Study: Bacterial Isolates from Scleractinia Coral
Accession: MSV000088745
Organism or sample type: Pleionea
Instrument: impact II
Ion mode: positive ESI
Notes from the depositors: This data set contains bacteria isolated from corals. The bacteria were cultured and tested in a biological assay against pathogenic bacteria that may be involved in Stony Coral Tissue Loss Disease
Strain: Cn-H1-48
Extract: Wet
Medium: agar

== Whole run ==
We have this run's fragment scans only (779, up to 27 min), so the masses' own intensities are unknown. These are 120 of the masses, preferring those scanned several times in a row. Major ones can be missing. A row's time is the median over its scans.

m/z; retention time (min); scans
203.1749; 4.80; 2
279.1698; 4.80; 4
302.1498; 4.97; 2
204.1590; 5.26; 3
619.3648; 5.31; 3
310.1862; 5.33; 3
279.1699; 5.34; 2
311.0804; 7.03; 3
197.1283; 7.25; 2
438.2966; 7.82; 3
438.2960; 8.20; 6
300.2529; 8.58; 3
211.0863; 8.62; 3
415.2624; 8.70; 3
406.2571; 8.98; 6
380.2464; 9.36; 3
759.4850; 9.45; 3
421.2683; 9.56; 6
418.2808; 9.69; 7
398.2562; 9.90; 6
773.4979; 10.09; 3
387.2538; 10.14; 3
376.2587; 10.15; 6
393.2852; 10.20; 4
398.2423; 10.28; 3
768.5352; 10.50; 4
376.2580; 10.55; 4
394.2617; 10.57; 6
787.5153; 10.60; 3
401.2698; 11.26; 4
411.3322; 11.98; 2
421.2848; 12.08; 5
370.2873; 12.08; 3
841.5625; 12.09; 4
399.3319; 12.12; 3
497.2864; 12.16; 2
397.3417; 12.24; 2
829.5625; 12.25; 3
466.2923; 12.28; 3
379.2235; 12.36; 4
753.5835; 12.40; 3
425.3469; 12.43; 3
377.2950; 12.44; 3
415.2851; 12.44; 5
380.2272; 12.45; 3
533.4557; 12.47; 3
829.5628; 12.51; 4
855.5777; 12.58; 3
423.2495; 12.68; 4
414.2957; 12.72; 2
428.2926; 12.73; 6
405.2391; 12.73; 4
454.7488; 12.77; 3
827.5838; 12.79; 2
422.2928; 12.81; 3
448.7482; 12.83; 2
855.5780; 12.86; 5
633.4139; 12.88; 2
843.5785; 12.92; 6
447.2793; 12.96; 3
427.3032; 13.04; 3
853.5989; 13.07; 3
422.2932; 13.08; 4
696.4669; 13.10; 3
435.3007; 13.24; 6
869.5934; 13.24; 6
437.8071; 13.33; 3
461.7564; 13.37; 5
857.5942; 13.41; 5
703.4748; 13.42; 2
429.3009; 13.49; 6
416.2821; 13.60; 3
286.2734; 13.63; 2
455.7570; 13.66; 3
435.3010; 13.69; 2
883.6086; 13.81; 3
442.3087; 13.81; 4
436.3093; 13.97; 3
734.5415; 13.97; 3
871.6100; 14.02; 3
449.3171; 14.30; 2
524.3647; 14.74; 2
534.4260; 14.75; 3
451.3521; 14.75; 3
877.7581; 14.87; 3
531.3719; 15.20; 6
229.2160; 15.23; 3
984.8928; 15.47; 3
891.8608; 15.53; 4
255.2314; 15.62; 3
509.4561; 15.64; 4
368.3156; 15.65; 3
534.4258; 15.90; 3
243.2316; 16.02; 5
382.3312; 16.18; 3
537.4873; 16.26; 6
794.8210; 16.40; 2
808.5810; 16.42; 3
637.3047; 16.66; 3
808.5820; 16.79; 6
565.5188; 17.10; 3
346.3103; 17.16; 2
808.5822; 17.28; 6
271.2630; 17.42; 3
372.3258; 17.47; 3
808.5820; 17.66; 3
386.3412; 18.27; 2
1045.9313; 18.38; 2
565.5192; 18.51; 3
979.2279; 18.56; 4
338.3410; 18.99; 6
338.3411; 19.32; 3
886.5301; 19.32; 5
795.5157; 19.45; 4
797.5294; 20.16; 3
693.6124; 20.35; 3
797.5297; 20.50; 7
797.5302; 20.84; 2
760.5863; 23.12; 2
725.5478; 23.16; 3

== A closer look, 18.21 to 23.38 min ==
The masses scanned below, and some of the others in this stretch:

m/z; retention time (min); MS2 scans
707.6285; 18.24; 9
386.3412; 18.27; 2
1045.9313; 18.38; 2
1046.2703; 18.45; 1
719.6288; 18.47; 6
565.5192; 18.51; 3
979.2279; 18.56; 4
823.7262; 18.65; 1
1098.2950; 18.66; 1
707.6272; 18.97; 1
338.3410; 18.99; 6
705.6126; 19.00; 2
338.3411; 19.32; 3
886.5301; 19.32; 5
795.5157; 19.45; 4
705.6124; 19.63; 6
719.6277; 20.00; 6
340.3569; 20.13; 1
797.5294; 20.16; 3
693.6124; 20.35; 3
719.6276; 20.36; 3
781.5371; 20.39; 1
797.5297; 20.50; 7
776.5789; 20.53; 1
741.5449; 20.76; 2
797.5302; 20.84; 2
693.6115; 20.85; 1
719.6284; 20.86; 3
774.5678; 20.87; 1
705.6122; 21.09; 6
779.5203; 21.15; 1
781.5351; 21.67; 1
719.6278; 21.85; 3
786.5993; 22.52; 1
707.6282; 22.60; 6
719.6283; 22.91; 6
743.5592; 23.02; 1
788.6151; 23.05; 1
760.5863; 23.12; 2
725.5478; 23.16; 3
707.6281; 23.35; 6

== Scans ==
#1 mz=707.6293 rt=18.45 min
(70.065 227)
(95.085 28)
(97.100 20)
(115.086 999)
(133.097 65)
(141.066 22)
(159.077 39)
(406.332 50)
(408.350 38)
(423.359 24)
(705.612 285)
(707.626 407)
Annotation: Ion C43H83N2O5+, likely [M+H]+ of C43H82N2O5; structure open. Class: Carboxylic acids and derivatives.
Assigned peaks:
- 70.065 C4H8N+
- 115.086 C5H11N2O+
- 133.097 C5H13N2O2+
- 406.332 C25H44NO3+
- 707.626 C43H83N2O5+ precursor
Candidates for C43H82N2O5 [M+H]+, with the chance of each:
- CCCCCCCCC=CCCCCCCCC(=O)OC(CCCCCCCCCCC)CCCCCCCC(=O)NC(CCCN)C(=O)O, p=0.09
- CCCCCCCCC=CCCCC(CCCCCCCC(=O)NC(CCCN)C(=O)O)OC(=O)CCCCCCCCCCCCCCC, p=0.03
- CCCCCCCCC=CC(CCCCCCCCC(=O)NC(CCCN)C(=O)O)OC(=O)CCCCCCCCCCCCCCCCC, p=0.03
- other, p=0.85

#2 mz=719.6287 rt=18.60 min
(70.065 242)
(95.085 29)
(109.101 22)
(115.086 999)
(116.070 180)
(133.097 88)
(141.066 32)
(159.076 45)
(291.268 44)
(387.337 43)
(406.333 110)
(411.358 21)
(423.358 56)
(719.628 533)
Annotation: Ion C44H83N2O5+, likely [M+H]+ of C44H82N2O5; structure open. Class: Carboxylic acids and derivatives.
Assigned peaks:
- 70.065 C4H8N+
- 115.086 C5H11N2O+
- 116.070 C5H10NO2+
- 133.097 C5H13N2O2+
- 159.076 C6H11N2O3+
- 291.268 C20H35O+
- 387.337 C25H43N2O+
- 406.333 C25H44NO3+
- 423.358 C25H47N2O3+
- 719.628 C44H83N2O5+ precursor
Candidates for C44H82N2O5 [M+H]+, with the chance of each:
- CCCCCCCCC=CC(CCCCCCCCC(=O)NC(CCCN)C(=O)O)OC(=O)CCCCCCCC=CCCCCCCCCC, p=0.22
- CCCCCCCCC=CCCCCCCCC(CC(=O)NC(CCCN)C(=O)O)OC(=O)CCCCCCCC=CCCCCCCCCC (in silico), p=0.03
- other, p=0.75

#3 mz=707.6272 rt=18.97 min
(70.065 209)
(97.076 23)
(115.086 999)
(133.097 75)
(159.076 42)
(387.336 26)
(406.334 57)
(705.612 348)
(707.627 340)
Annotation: Ion C43H83N2O5+, likely [M+H]+ of C43H82N2O5; structure open.
Assigned peaks:
- 70.065 C4H8N+
- 115.086 C5H11N2O+
- 133.097 C5H13N2O2+
- 159.076 C6H11N2O3+
- 707.627 C43H83N2O5+ precursor
Candidates for C43H82N2O5 [M+H]+, with the chance of each:
- CCCCCCCCC=CCCCCCCCC(=O)OC(CCCCCCCCCCC)CCCCCCCC(=O)NC(CCCN)C(=O)O, p=0.09
- CCCCCCCCC=CCCCC(CCCCCCCC(=O)NC(CCCN)C(=O)O)OC(=O)CCCCCCCCCCCCCCC, p=0.03
- CCCCCCCCC=CC(CCCCCCCCC(=O)NC(CCCN)C(=O)O)OC(=O)CCCCCCCCCCCCCCCCC, p=0.03
- other, p=0.85

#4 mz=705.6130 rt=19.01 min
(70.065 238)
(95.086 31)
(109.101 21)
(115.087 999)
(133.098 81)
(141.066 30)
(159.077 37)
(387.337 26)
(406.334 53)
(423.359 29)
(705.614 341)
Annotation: Ion C43H81N2O5+, likely [M+H]+ of C43H80N2O5; structure open.
Assigned peaks:
- 70.065 C4H8N+
- 115.087 C5H11N2O+
- 133.098 C5H13N2O2+
- 406.334 C25H44NO3+
- 705.614 C43H81N2O5+ precursor
Candidates for C43H80N2O5 [M+H]+, with the chance of each:
- CCCCCCCCC=CCCCCCCCC(=O)OC(C=CCCCCCCCC)CCCCCCCCC(=O)NC(CCCN)C(=O)O, p=0.17
- CCCCCCCCC=CCCCCCCCC(=O)OC(CCCCCCCC=CCCCCCCCC)CC(=O)NC(CCCN)C(=O)O (in silico), p=0.08
- CCCCCCC=CCC=CCCCCCCCCCC(=O)OC(CCCCCCCC)CCCCCCCC(=O)NC(CCCN)C(=O)O, p=0.04
- other, p=0.71

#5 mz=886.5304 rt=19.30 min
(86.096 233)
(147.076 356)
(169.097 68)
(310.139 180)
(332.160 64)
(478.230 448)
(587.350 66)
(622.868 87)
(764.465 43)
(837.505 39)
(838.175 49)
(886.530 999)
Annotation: Small ions: 147.076 C5H11N2O3+, 86.096 C5H12N+. Possible markers: 86.096 (leucine or isoleucine immonium). Formula: undetermined. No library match.

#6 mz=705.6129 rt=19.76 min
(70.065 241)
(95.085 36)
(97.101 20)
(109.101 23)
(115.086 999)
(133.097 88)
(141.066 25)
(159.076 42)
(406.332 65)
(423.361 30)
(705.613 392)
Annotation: Ion C43H81N2O5+, likely [M+H]+ of C43H80N2O5; structure open.
Assigned peaks:
- 70.065 C4H8N+
- 115.086 C5H11N2O+
- 133.097 C5H13N2O2+
- 159.076 C6H11N2O3+
- 406.332 C25H44NO3+
- 705.613 C43H81N2O5+ precursor
Candidates for C43H80N2O5 [M+H]+, with the chance of each:
- CCCCCCCCC=CCCCCCCCC(=O)OC(C=CCCCCCCCC)CCCCCCCCC(=O)NC(CCCN)C(=O)O, p=0.17
- CCCCCCCCC=CCCCCCCCC(=O)OC(CCCCCCCC=CCCCCCCCC)CC(=O)NC(CCCN)C(=O)O (in silico), p=0.08
- CCCCCCC=CCC=CCCCCCCCCCC(=O)OC(CCCCCCCC)CCCCCCCC(=O)NC(CCCN)C(=O)O, p=0.04
- other, p=0.71

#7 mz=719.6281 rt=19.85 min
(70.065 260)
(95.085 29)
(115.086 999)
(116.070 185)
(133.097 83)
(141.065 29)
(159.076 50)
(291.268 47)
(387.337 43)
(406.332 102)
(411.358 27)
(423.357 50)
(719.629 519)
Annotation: Ion C44H83N2O5+, likely [M+H]+ of C44H82N2O5; structure open.
Assigned peaks:
- 70.065 C4H8N+
- 115.086 C5H11N2O+
- 116.070 C5H10NO2+
- 133.097 C5H13N2O2+
- 159.076 C6H11N2O3+
- 291.268 C20H35O+
- 387.337 C25H43N2O+
- 406.332 C25H44NO3+
- 423.357 C25H47N2O3+
- 719.629 C44H83N2O5+ precursor
Candidates for C44H82N2O5 [M+H]+, with the chance of each:
- CCCCCCCCC=CC(CCCCCCCCC(=O)NC(CCCN)C(=O)O)OC(=O)CCCCCCCC=CCCCCCCCCC, p=0.22
- CCCCCCCCC=CCCCCCCCC(CC(=O)NC(CCCN)C(=O)O)OC(=O)CCCCCCCC=CCCCCCCCCC (in silico), p=0.03
- other, p=0.75

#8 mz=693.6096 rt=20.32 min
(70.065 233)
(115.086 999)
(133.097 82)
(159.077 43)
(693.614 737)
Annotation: Ion C42H81N2O5+, likely [M+H]+ of C42H80N2O5; structure open. Class: Carboxylic acids and derivatives.
Assigned peaks:
- 70.065 C4H8N+
- 115.086 C5H11N2O+
- 133.097 C5H13N2O2+
- 159.077 C6H11N2O3+
- 693.614 C42H81N2O5+ precursor
Candidates for C42H80N2O5 [M+H]+, with the chance of each:
- CCCCCCCCC=CCCCC(CCCCCCCC(=O)NC(CCCN)C(=O)O)OC(=O)CCCCCCCCCCCCCC, p=0.10
- CCCCCCCCCCC=CCCCC(CCCCCCCC(=O)NC(CCCN)C(=O)O)OC(=O)CCCCCCCCCCCC, p=0.04
- other, p=0.86

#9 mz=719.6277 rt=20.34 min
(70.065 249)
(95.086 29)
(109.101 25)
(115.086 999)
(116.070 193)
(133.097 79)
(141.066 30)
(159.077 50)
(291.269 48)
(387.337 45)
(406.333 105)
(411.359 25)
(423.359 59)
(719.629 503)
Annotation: Ion C44H83N2O5+, likely [M+H]+ of C44H82N2O5; structure open. Class: Carboxylic acids and derivatives.
Assigned peaks:
- 70.065 C4H8N+
- 115.086 C5H11N2O+
- 116.070 C5H10NO2+
- 133.097 C5H13N2O2+
- 159.077 C6H11N2O3+
- 291.269 C20H35O+
- 387.337 C25H43N2O+
- 406.333 C25H44NO3+
- 423.359 C25H47N2O3+
- 719.629 C44H83N2O5+ precursor
Candidates for C44H82N2O5 [M+H]+, with the chance of each:
- CCCCCCCCC=CC(CCCCCCCCC(=O)NC(CCCN)C(=O)O)OC(=O)CCCCCCCC=CCCCCCCCCC, p=0.22
- CCCCCCCCC=CCCCCCCCC(CC(=O)NC(CCCN)C(=O)O)OC(=O)CCCCCCCC=CCCCCCCCCC (in silico), p=0.03
- other, p=0.75

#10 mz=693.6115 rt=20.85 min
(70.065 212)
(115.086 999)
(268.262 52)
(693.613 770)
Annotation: Tentative composition C42H81N2O5+.
Assigned peaks:
- 70.065 C4H8N+
- 115.086 C5H11N2O+
- 268.262 C17H34NO+
- 693.613 C42H81N2O5+ precursor
Candidates for C42H80N2O5 [M+H]+, with the chance of each:
- CCCCCCCCC=CCCCC(CCCCCCCC(=O)NC(CCCN)C(=O)O)OC(=O)CCCCCCCCCCCCCC, p=0.22
- CCCCCCCCCCC=CCCCC(CCCCCCCC(=O)NC(CCCN)C(=O)O)OC(=O)CCCCCCCCCCCC, p=0.06
- CCCCCCCCC=CCCCCCCCCCC(=O)OC(CCCCCCCC)CCCCCCCC(=O)NC(CCCN)C(=O)O, p=0.05
- CCCCCCCCCCC=CCCCCCC(CCCCCCCC(=O)NC(CCCN)C(=O)O)OC(=O)CCCCCCCCCC, p=0.04
- CCCCCCCCCC=CCCCCCCCCCC(=O)OC(CCCCCCCC)CCCCCCC(=O)NC(CCCN)C(=O)O, p=0.03
- other, p=0.60

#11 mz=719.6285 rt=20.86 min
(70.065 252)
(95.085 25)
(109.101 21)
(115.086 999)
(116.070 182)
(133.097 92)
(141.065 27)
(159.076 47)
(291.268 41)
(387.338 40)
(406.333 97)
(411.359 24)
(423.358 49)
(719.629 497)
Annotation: Ion C44H83N2O5+, likely [M+H]+ of C44H82N2O5; structure open. Class: Carboxylic acids and derivatives.
Assigned peaks:
- 70.065 C4H8N+
- 115.086 C5H11N2O+
- 116.070 C5H10NO2+
- 133.097 C5H13N2O2+
- 159.076 C6H11N2O3+
- 291.268 C20H35O+
- 387.338 C25H43N2O+
- 406.333 C25H44NO3+
- 423.358 C25H47N2O3+
- 719.629 C44H83N2O5+ precursor
Candidates for C44H82N2O5 [M+H]+, with the chance of each:
- CCCCCCCCC=CC(CCCCCCCCC(=O)NC(CCCN)C(=O)O)OC(=O)CCCCCCCC=CCCCCCCCCC, p=0.22
- CCCCCCCCC=CCCCCCCCC(CC(=O)NC(CCCN)C(=O)O)OC(=O)CCCCCCCC=CCCCCCCCCC (in silico), p=0.03
- other, p=0.75

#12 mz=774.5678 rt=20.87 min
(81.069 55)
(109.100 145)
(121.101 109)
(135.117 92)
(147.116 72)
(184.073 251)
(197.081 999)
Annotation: Small ions: 135.117 C10H15+, 121.101 C9H13+, 109.100 C8H13+, 81.069 C6H9+. Formula: undetermined. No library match.

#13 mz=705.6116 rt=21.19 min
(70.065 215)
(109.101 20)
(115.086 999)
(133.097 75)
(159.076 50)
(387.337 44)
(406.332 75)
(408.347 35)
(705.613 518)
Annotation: Ion C43H81N2O5+, likely [M+H]+ of C43H80N2O5; structure open.
Assigned peaks:
- 70.065 C4H8N+
- 115.086 C5H11N2O+
- 133.097 C5H13N2O2+
- 159.076 C6H11N2O3+
- 387.337 C25H43N2O+
- 406.332 C25H44NO3+
- 705.613 C43H81N2O5+ precursor
Candidates for C43H80N2O5 [M+H]+, with the chance of each:
- CCCCCCCCC=CCCCCCCCC(=O)OC(C=CCCCCCCCC)CCCCCCCCC(=O)NC(CCCN)C(=O)O, p=0.17
- CCCCCCCCC=CCCCCCCCC(=O)OC(CCCCCCCC=CCCCCCCCC)CC(=O)NC(CCCN)C(=O)O (in silico), p=0.08
- CCCCCCC=CCC=CCCCCCCCCCC(=O)OC(CCCCCCCC)CCCCCCCC(=O)NC(CCCN)C(=O)O, p=0.04
- other, p=0.71

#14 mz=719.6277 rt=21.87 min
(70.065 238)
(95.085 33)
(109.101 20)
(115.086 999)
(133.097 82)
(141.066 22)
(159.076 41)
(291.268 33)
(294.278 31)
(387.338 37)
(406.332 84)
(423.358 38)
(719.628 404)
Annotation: Ion C44H83N2O5+, likely [M+H]+ of C44H82N2O5; structure open. Class: Carboxylic acids and derivatives.
Assigned peaks:
- 70.065 C4H8N+
- 115.086 C5H11N2O+
- 133.097 C5H13N2O2+
- 159.076 C6H11N2O3+
- 406.332 C25H44NO3+
- 719.628 C44H83N2O5+ precursor
Candidates for C44H82N2O5 [M+H]+, with the chance of each:
- CCCCCCCCC=CC(CCCCCCCCC(=O)NC(CCCN)C(=O)O)OC(=O)CCCCCCCC=CCCCCCCCCC, p=0.22
- CCCCCCCCC=CCCCCCCCC(CC(=O)NC(CCCN)C(=O)O)OC(=O)CCCCCCCC=CCCCCCCCCC (in silico), p=0.03
- other, p=0.75

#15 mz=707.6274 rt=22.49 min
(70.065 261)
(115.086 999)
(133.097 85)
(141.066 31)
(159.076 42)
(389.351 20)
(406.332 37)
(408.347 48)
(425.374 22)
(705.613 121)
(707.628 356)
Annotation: Ion C43H83N2O5+, likely [M+H]+ of C43H82N2O5; structure open. Class: Carboxylic acids and derivatives.
Assigned peaks:
- 70.065 C4H8N+
- 115.086 C5H11N2O+
- 133.097 C5H13N2O2+
- 159.076 C6H11N2O3+
- 408.347 C25H46NO3+
- 707.628 C43H83N2O5+ precursor
Candidates for C43H82N2O5 [M+H]+, with the chance of each:
- CCCCCCCCC=CCCCCCCCC(=O)OC(CCCCCCCCCCC)CCCCCCCC(=O)NC(CCCN)C(=O)O, p=0.09
- CCCCCCCCC=CCCCC(CCCCCCCC(=O)NC(CCCN)C(=O)O)OC(=O)CCCCCCCCCCCCCCC, p=0.03
- CCCCCCCCC=CC(CCCCCCCCC(=O)NC(CCCN)C(=O)O)OC(=O)CCCCCCCCCCCCCCCCC, p=0.03
- other, p=0.85

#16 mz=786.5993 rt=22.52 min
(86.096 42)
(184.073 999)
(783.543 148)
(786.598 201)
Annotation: Ion formula C44H85NO8P+; adduct and structure open. Class: Glycerophospholipids.
Assigned peaks:
- 86.096 C5H12N+
- 184.073 C5H15NO4P+
- 786.598 C44H85NO8P+ precursor

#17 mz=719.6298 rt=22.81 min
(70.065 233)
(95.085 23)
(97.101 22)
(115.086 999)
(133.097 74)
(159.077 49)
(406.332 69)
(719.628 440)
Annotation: Ion C44H83N2O5+, likely [M+H]+ of C44H82N2O5; structure open. Class: Carboxylic acids and derivatives.
Assigned peaks:
- 70.065 C4H8N+
- 115.086 C5H11N2O+
- 133.097 C5H13N2O2+
- 159.077 C6H11N2O3+
- 406.332 C25H44NO3+
- 719.628 C44H83N2O5+ precursor
Candidates for C44H82N2O5 [M+H]+, with the chance of each:
- CCCCCCCCC=CC(CCCCCCCCC(=O)NC(CCCN)C(=O)O)OC(=O)CCCCCCCC=CCCCCCCCCC, p=0.22
- CCCCCCCCC=CCCCCCCCC(CC(=O)NC(CCCN)C(=O)O)OC(=O)CCCCCCCC=CCCCCCCCCC (in silico), p=0.03
- other, p=0.75

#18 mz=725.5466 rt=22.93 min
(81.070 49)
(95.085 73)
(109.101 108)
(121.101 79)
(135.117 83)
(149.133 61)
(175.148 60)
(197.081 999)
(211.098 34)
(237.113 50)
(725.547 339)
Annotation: Small ions: 149.133 C11H17+, 135.117 C10H15+, 121.101 C9H13+, 109.101 C8H13+, 95.085 C7H11+. Candidate ion formulas, none certain: C44H73N2O6+, score 0.12. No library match.

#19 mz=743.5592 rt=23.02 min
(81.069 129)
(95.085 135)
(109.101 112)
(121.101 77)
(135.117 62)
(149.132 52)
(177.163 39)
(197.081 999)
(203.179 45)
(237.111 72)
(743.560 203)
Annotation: Candidate ion formulas, none certain: C42H80O8P+, score 0.60; C49H75O5+, score 0.13. The first would be C42H79O8P as [M+H]+. Under C42H80O8P+: assigned product ions: 237.111 C13H17O4+, 203.179 C15H23+, 197.081 C10H13O4+, 149.132 C11H17+, 135.117 C10H15+, 121.101 C9H13+, 109.101 C8H13+, 95.085 C7H11+, 81.069 C6H9+. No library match.

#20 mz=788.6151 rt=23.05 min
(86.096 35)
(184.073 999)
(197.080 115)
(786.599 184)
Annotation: Ion C44H87NO8P+, likely [M+H]+ of C44H86NO8P; structure open. Class: Glycerophospholipids.
Assigned peaks:
- 184.073 C5H15NO4P+
- 197.080 C10H13O4+

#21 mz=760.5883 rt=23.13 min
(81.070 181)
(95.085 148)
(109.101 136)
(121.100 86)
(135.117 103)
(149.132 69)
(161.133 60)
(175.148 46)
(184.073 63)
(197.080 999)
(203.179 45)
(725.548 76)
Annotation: Tentative composition C42H83NO8P+. A better scan would help confirm this.
Assigned peaks:
- 81.070 C6H9+
- 95.085 C7H11+
- 109.101 C8H13+
- 121.100 C9H13+
- 135.117 C10H15+
- 149.132 C11H17+
- 161.133 C12H17+
- 175.148 C13H19+
- 184.073 C5H15NO4P+
- 197.080 C10H13O4+
- 203.179 C15H23+
- 725.548 C42H78O7P+

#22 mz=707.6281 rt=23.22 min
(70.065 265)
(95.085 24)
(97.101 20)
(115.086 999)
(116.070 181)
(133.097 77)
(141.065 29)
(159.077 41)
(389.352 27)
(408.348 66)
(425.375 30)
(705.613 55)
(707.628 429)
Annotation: Ion C43H83N2O5+, likely [M+H]+ of C43H82N2O5; structure open. Class: Carboxylic acids and derivatives.
Assigned peaks:
- 70.065 C4H8N+
- 115.086 C5H11N2O+
- 116.070 C5H10NO2+
- 133.097 C5H13N2O2+
- 159.077 C6H11N2O3+
- 408.348 C25H46NO3+
- 707.628 C43H83N2O5+ precursor
Candidates for C43H82N2O5 [M+H]+, with the chance of each:
- CCCCCCCCC=CCCCCCCCC(=O)OC(CCCCCCCCCCC)CCCCCCCC(=O)NC(CCCN)C(=O)O, p=0.09
- CCCCCCCCC=CCCCC(CCCCCCCC(=O)NC(CCCN)C(=O)O)OC(=O)CCCCCCCCCCCCCCC, p=0.03
- CCCCCCCCC=CC(CCCCCCCCC(=O)NC(CCCN)C(=O)O)OC(=O)CCCCCCCCCCCCCCCCC, p=0.03
- other, p=0.85

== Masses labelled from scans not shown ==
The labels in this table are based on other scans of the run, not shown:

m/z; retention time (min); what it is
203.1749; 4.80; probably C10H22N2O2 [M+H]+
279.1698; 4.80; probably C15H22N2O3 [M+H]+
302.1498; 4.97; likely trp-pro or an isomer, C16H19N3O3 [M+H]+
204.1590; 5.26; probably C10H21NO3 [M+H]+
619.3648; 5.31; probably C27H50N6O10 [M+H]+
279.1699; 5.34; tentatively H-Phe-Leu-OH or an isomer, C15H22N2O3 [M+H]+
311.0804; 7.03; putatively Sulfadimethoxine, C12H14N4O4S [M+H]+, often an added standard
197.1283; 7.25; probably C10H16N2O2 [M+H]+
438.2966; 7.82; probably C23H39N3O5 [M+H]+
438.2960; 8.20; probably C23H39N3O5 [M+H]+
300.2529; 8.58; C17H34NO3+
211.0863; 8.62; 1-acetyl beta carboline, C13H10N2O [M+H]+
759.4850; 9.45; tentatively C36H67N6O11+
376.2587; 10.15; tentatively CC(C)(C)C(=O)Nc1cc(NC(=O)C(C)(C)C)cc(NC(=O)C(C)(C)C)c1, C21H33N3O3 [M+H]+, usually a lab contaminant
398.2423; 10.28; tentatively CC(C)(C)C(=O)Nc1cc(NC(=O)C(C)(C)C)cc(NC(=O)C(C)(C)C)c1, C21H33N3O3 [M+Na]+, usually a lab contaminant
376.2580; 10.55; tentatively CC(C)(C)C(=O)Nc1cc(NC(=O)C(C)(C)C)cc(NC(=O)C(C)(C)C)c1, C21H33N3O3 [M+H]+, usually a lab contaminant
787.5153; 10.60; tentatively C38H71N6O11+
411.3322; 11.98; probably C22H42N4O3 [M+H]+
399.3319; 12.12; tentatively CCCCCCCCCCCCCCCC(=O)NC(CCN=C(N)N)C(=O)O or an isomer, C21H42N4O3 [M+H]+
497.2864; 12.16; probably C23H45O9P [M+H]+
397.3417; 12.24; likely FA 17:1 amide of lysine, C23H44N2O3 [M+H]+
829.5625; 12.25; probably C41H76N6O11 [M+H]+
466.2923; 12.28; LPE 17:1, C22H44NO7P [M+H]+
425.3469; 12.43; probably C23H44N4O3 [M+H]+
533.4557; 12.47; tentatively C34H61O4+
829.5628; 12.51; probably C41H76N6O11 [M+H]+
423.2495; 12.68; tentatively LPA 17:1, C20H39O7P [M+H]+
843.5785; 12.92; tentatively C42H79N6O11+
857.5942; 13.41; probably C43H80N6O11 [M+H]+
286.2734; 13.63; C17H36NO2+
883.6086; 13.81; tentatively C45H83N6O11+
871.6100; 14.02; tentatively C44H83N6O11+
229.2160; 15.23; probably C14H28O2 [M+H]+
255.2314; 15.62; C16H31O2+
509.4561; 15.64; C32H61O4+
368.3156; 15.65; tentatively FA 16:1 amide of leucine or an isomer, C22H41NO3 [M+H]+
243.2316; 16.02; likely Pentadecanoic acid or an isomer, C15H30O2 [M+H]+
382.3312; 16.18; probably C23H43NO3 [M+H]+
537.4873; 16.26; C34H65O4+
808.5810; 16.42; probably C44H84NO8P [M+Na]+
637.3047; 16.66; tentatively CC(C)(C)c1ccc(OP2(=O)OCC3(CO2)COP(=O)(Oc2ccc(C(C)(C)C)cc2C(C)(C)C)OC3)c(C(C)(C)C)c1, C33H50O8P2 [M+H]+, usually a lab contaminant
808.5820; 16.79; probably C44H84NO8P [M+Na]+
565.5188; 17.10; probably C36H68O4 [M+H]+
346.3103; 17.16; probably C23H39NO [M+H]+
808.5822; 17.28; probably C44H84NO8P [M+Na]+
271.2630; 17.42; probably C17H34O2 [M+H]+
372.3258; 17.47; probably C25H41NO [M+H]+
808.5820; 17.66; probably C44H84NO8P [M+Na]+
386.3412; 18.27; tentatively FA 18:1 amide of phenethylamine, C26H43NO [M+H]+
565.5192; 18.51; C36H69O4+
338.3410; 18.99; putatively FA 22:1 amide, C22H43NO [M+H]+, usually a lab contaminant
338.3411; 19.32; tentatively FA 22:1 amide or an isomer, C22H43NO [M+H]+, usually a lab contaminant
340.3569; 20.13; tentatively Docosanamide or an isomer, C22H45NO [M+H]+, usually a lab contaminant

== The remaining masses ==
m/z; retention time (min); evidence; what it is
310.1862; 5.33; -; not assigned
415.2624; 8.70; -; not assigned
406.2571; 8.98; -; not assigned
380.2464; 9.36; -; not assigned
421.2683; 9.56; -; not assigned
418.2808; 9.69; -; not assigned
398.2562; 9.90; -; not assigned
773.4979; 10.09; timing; probably [2M+Na]+ of the molecule that gives 376.2587 (C21H33N3O3), usually a lab contaminant
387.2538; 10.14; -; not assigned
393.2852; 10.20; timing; probably [M+NH4]+ of the molecule that gives 376.2587 (C21H33N3O3), usually a lab contaminant
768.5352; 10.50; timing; probably [2M+NH4]+ of the molecule that gives 376.2580 (C21H33N3O3), usually a lab contaminant
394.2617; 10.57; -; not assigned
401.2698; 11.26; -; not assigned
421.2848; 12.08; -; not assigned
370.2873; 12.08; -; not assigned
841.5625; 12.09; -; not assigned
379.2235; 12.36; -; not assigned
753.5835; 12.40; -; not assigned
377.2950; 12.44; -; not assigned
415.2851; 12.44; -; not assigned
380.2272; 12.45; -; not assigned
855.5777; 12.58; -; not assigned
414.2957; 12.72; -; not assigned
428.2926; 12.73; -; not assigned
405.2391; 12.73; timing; probably [M+H-H2O]+ of the molecule that gives 423.2495 (tentatively LPA 17:1)
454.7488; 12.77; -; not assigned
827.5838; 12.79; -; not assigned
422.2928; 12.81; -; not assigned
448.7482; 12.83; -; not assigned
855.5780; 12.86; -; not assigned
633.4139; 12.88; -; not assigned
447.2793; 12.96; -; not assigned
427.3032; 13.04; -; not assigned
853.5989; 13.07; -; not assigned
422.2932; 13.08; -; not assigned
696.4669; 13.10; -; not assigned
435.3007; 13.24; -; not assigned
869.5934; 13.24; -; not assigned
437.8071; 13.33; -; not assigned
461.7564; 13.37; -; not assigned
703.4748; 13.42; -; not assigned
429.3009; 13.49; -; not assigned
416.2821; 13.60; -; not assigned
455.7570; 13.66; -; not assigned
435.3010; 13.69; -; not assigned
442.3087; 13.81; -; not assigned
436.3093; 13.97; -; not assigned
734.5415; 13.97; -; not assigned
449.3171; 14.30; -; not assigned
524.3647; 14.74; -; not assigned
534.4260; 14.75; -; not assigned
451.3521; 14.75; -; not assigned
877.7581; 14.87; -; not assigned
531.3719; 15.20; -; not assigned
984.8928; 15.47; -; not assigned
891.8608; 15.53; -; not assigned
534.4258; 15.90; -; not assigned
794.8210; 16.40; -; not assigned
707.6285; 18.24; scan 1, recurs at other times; probably C43H82N2O5 [M+H]+ (perhaps background, or a peak's tail)
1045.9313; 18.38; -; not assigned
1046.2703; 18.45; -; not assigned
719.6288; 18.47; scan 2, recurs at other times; probably C44H82N2O5 [M+H]+ (perhaps background, or a peak's tail)
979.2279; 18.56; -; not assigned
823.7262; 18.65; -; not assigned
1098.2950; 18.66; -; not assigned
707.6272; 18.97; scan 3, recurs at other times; probably C43H82N2O5 [M+H]+ (perhaps background, or a peak's tail)
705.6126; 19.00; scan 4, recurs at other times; probably C43H80N2O5 [M+H]+ (perhaps background, or a peak's tail)
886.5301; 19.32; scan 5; not assigned
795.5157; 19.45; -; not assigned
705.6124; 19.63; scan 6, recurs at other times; probably C43H80N2O5 [M+H]+ (perhaps background, or a peak's tail)
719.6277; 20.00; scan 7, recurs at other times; probably C44H82N2O5 [M+H]+ (perhaps background, or a peak's tail)
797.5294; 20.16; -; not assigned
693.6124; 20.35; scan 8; probably C42H80N2O5 [M+H]+
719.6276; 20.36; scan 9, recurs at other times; probably C44H82N2O5 [M+H]+ (perhaps background, or a peak's tail)
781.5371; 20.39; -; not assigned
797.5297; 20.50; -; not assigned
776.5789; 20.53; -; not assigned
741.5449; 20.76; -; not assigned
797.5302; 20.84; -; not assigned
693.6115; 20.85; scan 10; tentatively C42H81N2O5+
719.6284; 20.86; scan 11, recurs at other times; probably C44H82N2O5 [M+H]+ (perhaps background, or a peak's tail)
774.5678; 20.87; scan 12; not assigned
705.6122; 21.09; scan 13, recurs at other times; probably C43H80N2O5 [M+H]+ (perhaps background, or a peak's tail)
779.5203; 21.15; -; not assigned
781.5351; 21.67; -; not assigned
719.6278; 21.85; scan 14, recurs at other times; probably C44H82N2O5 [M+H]+ (perhaps background, or a peak's tail)
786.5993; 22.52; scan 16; C44H85NO8P+
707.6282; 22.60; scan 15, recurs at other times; probably C43H82N2O5 [M+H]+ (perhaps background, or a peak's tail)
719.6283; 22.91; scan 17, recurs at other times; probably C44H82N2O5 [M+H]+ (perhaps background, or a peak's tail)
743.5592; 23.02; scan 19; not assigned
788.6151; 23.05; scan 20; probably C44H86NO8P [M+H]+
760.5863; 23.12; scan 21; tentatively C42H83NO8P+
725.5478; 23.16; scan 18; not assigned
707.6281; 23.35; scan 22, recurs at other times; probably C43H82N2O5 [M+H]+ (perhaps background, or a peak's tail)

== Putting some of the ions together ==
- At 10.15 min, 3 masses probably come from one molecule, tentatively CC(C)(C)C(=O)Nc1cc(NC(=O)C(C)(C)C)cc(NC(=O)C(C)(C)C)c1 (C21H33N3O3), usually a lab contaminant: 376.2587 [M+H]+, 393.2852 [M+NH4]+ and 773.4979 [2M+Na]+.
- At 10.55 min, 2 masses probably come from one molecule, tentatively CC(C)(C)C(=O)Nc1cc(NC(=O)C(C)(C)C)cc(NC(=O)C(C)(C)C)c1 (C21H33N3O3), usually a lab contaminant: 376.2580 [M+H]+ and 768.5352 [2M+NH4]+.
- At 12.68 min, 2 masses probably come from one molecule, tentatively LPA 17:1 (C20H39O7P): 423.2495 [M+H]+ and 405.2391 [M+H-H2O]+.